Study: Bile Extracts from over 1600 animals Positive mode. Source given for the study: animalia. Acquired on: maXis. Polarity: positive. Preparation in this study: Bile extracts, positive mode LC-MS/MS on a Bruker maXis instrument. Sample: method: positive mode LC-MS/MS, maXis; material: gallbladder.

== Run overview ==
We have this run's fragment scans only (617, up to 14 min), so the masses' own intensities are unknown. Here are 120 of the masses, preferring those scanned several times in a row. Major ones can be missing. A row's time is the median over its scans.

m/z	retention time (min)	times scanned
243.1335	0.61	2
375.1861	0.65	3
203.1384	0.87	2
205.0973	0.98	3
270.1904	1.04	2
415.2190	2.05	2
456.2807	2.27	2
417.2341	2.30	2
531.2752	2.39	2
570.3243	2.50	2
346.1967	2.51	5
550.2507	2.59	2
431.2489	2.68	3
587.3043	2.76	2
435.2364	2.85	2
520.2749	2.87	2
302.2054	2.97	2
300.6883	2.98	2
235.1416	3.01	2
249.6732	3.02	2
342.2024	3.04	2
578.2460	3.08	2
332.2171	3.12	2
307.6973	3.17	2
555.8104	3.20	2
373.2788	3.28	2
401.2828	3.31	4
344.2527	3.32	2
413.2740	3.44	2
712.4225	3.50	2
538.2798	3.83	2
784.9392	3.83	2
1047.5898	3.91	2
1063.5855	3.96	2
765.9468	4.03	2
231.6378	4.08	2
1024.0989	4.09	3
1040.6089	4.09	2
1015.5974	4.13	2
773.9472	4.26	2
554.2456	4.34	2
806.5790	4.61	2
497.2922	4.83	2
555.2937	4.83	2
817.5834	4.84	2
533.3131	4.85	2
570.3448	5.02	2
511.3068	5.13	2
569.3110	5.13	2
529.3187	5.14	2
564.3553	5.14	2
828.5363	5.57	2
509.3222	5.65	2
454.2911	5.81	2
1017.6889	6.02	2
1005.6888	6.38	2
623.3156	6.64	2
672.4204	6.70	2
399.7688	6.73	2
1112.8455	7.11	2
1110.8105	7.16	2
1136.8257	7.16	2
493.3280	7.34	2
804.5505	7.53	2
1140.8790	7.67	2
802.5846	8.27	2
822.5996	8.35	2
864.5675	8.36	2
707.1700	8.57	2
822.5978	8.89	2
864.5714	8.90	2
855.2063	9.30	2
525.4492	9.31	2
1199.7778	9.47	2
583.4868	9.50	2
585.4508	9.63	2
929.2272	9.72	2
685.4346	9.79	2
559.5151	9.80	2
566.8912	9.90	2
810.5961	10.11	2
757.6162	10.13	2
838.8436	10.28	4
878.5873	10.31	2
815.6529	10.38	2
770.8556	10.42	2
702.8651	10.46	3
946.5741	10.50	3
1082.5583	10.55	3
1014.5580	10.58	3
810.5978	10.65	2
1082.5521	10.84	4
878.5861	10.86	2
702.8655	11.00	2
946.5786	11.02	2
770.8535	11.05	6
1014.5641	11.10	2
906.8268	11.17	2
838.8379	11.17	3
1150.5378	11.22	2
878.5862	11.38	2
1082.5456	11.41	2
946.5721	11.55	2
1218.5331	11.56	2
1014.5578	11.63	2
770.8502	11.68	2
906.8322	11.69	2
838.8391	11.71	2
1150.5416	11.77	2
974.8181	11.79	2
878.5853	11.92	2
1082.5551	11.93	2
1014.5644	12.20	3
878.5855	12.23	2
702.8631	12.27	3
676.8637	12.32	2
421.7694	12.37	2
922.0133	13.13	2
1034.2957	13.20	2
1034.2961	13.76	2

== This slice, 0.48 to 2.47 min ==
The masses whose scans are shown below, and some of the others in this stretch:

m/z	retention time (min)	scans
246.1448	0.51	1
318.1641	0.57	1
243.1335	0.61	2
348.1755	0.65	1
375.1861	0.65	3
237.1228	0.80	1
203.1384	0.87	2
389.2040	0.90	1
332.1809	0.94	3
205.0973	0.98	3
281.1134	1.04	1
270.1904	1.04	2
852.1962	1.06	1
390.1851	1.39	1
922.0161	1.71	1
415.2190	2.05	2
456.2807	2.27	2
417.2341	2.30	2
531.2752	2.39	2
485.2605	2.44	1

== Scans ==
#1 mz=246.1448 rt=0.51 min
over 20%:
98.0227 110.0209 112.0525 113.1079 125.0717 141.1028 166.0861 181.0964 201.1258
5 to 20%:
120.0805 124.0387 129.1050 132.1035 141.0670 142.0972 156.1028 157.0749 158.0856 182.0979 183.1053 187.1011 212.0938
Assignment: By mass alone: 156.1028 C8H14NO2+, 141.1028 C7H13N2O+, 125.0717 C6H9N2O+, 120.0805 C8H10N+, 113.1079 C6H13N2+. Commonly read as 120.0805 (phenylalanine immonium), though other structures fit. Tentative formulas, best first: C10H20N3O4+ 0.10. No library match.

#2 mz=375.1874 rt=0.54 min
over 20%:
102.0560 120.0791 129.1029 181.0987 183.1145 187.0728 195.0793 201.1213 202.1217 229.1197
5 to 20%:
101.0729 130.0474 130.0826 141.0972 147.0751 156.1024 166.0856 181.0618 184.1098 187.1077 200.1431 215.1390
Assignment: By mass alone: 156.1024 C8H14NO2+, 147.0751 C5H11N2O3+, 129.1029 C6H13N2O+, 102.0560 C4H8NO2+. No formula scored well. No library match.

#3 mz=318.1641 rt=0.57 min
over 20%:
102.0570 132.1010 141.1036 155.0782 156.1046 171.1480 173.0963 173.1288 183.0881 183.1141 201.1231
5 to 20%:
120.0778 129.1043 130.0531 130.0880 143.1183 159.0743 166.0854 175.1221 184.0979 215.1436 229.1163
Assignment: Likely formula C13H23N3O6 ([M+H]+, ion C13H24N3O6+). A better scan would help confirm this.

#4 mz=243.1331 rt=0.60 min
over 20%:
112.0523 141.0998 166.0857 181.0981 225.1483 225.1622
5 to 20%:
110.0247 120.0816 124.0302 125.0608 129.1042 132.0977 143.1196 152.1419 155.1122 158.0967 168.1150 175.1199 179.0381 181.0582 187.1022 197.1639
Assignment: Peaks explained: 181.0981 C9H13N2O2+, 166.0857 C9H12NO2+, 125.0608 C7H9O2+, 110.0247 C5H4NO2+. Ion formula probably C11H19N2O4+.

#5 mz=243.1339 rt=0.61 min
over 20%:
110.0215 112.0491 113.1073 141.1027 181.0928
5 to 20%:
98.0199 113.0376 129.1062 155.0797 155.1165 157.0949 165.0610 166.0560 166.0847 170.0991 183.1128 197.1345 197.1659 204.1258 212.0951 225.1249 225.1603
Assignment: Neutral losses: H2O to 225.1249. By mass alone: 141.1027 C7H13N2O+, 113.1073 C6H13N2+. No formula scored well. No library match.

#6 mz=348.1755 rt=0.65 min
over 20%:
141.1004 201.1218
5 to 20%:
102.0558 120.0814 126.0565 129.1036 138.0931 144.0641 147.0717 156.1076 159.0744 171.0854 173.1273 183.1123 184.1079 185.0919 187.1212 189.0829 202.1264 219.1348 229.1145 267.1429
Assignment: By mass alone: 120.0814 C8H10N+, 102.0558 C4H8NO2+. No formula scored well. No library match.

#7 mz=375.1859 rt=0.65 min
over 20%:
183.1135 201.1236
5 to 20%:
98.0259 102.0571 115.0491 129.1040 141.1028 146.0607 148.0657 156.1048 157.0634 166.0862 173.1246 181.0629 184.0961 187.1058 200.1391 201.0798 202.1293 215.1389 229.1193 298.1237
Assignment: Likely formula C15H26N4O7 ([M+H]+, ion C15H27N4O7+). A better scan would help confirm this.
Candidates for C15H26N4O7 [M+H]+, with the chance of each: Asp-Ile-Gln, CCC(C)C(NC(=O)C(N)CC(=O)O)C(=O)NC(CCC(N)=O)C(=O)O 8%; Asp-Leu-Gln, CC(C)CC(NC(=O)C(N)CC(=O)O)C(=O)NC(CCC(N)=O)C(=O)O 7%; Leu-Asp-Gln, CC(C)CC(N)C(=O)NC(CC(=O)O)C(=O)NC(CCC(N)=O)C(=O)O 3%; none of these 82%

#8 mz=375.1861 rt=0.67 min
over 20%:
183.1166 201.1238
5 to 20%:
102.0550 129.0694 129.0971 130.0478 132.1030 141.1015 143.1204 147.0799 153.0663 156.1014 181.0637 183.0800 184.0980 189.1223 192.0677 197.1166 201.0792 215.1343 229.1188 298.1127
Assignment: By mass alone: 132.1030 C6H14NO2+, 129.0694 C10H9+, 102.0550 C4H8NO2+. No formula scored well. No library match.

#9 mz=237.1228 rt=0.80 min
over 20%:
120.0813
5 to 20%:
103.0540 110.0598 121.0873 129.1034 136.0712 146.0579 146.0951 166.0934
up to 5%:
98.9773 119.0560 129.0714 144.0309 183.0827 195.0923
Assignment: Likely formula C12H16N2O3 ([M+H]+, ion C12H17N2O3+). A better scan would help confirm this.
Candidates for C12H16N2O3 [M+H]+, with the chance of each: beta-Ala-Phe, NCCC(=O)NC(Cc1ccccc1)C(=O)O 13%; 2-(ethylcarbamoylamino)-3-phenylpropanoic acid, CCNC(=O)NC(Cc1ccccc1)C(=O)O 4%; none of these 83%

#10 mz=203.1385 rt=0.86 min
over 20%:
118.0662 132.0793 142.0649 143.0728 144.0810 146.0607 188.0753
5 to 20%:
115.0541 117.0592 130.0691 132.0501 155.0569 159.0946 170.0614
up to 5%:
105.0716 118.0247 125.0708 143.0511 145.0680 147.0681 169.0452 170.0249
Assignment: Ion formula C9H19N2O3+; adduct and structure open. Some main peaks are unassigned, so the spectrum may be mixed.

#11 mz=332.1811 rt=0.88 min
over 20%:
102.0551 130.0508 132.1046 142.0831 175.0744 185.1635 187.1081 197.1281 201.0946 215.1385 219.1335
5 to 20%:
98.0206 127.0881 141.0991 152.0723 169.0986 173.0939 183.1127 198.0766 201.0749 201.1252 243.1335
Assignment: By mass alone: 102.0551 C4H8NO2+. Tentative formulas, best first: C14H26N3O6+ 0.08. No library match.

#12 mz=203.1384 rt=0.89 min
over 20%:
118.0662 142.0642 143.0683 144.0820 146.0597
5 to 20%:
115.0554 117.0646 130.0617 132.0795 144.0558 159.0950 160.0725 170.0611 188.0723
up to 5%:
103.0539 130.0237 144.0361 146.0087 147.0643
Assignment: Fragments: 132.0795 C9H10N+, 118.0662 C8H8N+, 117.0646 C4H9N2O2+. Ion formula C9H19N2O3+; adduct and structure open. Some main peaks are unassigned, so the spectrum may be mixed.

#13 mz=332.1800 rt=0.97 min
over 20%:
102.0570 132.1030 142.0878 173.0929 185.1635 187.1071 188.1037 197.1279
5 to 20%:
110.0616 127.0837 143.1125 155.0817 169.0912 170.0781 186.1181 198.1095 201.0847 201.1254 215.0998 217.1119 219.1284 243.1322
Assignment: Assigned ions: 187.1071 C8H15N2O3+, 185.1635 C10H21N2O+, 132.1030 C6H14NO2+. Ion formula probably C14H26N3O6+.

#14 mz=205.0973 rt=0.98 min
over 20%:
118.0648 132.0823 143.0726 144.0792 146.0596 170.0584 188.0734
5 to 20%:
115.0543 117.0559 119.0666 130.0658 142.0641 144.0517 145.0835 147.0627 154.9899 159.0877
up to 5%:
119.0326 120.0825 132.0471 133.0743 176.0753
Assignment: Neutral losses: C2H5NO2 to 130.0658. Ion formula C11H13N2O2+; adduct and structure open. A better scan would help confirm this.
Candidates for C11H12N2O2 [M+H]+, with the chance of each: Tryptophan, NC(Cc1c[nH]c2ccccc12)C(=O)O 13%; none of these 87%

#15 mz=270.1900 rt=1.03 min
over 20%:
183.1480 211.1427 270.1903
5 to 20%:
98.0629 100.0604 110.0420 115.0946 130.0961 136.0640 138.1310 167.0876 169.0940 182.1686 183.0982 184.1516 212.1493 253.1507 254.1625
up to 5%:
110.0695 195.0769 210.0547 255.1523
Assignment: Ion formula probably C12H24N5O2+. A better scan would help confirm this.
Candidates for C12H23N5O2 [M+H]+, with the chance of each: cyclo(L-Leu-Arg), CC(C)CC1NC(=O)C(CCCNC(=N)N)NC1=O 25%; CCC(C)C1NC(=O)C(CCCNC(=N)N)NC1=O (in silico) 3%; none of these 72%

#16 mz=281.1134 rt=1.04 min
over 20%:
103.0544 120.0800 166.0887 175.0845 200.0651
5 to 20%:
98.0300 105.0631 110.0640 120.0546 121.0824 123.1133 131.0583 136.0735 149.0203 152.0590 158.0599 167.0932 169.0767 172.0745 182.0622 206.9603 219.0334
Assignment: [M+H]+ of C13H16N2O5; probably Asp-Phe, NC(CC(=O)O)C(=O)NC(Cc1ccccc1)C(=O)O or a near isomer. Likely class: Carboxylic acids and derivatives.

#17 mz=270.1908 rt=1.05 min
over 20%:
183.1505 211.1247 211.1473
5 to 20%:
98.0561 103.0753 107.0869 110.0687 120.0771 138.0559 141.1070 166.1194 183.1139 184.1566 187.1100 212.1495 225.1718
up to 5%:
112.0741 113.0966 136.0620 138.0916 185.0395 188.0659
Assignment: Ion formula C12H24N5O2+; adduct and structure open. A better scan would help confirm this. Some main peaks are unassigned, so the spectrum may be mixed.

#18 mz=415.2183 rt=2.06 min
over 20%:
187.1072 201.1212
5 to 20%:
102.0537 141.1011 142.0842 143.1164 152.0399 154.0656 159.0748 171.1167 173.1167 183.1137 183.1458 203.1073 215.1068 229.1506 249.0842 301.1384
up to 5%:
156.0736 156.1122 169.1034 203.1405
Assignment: By mass alone: 171.1167 C13H15+, 102.0537 C4H8NO2+. No formula scored well. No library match.

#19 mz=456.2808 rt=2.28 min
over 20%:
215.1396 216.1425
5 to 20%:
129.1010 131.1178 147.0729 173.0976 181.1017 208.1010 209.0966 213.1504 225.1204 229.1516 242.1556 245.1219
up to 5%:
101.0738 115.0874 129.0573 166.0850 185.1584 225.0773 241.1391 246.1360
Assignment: Ion formula probably C21H38N5O6+. This spectrum alone may not be enough to confirm it.

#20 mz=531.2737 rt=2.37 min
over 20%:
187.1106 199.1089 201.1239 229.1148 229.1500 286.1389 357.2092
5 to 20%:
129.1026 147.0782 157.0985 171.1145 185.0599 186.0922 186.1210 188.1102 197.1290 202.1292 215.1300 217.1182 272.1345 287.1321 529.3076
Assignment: No formula scored well. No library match.

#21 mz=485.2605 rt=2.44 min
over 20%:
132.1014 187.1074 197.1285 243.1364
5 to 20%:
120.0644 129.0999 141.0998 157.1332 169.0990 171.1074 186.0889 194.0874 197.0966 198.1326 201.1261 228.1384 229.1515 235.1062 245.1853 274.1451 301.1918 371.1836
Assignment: Ion formula C22H37N4O8+; adduct and structure open. A better scan would help confirm this.

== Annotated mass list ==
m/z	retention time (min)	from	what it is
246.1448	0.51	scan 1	unknown
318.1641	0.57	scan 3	probably C13H23N3O6 [M+H]+
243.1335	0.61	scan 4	tentatively C11H19N2O4+
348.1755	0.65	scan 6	unknown
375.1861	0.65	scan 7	probably C15H26N4O7 [M+H]+
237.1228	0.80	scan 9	probably C12H16N2O3 [M+H]+
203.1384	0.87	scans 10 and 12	probably C9H19N2O3+ (the spectrum may be mixed)
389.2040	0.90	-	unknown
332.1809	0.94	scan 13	tentatively C14H26N3O6+
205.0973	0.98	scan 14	probably C11H13N2O2+
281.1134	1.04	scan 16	likely Asp-Phe or an isomer, C13H16N2O5 [M+H]+
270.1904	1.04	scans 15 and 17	tentatively C12H24N5O2+
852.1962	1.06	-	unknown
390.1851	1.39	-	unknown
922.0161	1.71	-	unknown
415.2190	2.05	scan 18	unknown
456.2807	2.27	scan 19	tentatively C21H38N5O6+
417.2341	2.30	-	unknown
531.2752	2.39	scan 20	unknown
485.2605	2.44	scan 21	probably C22H37N4O8+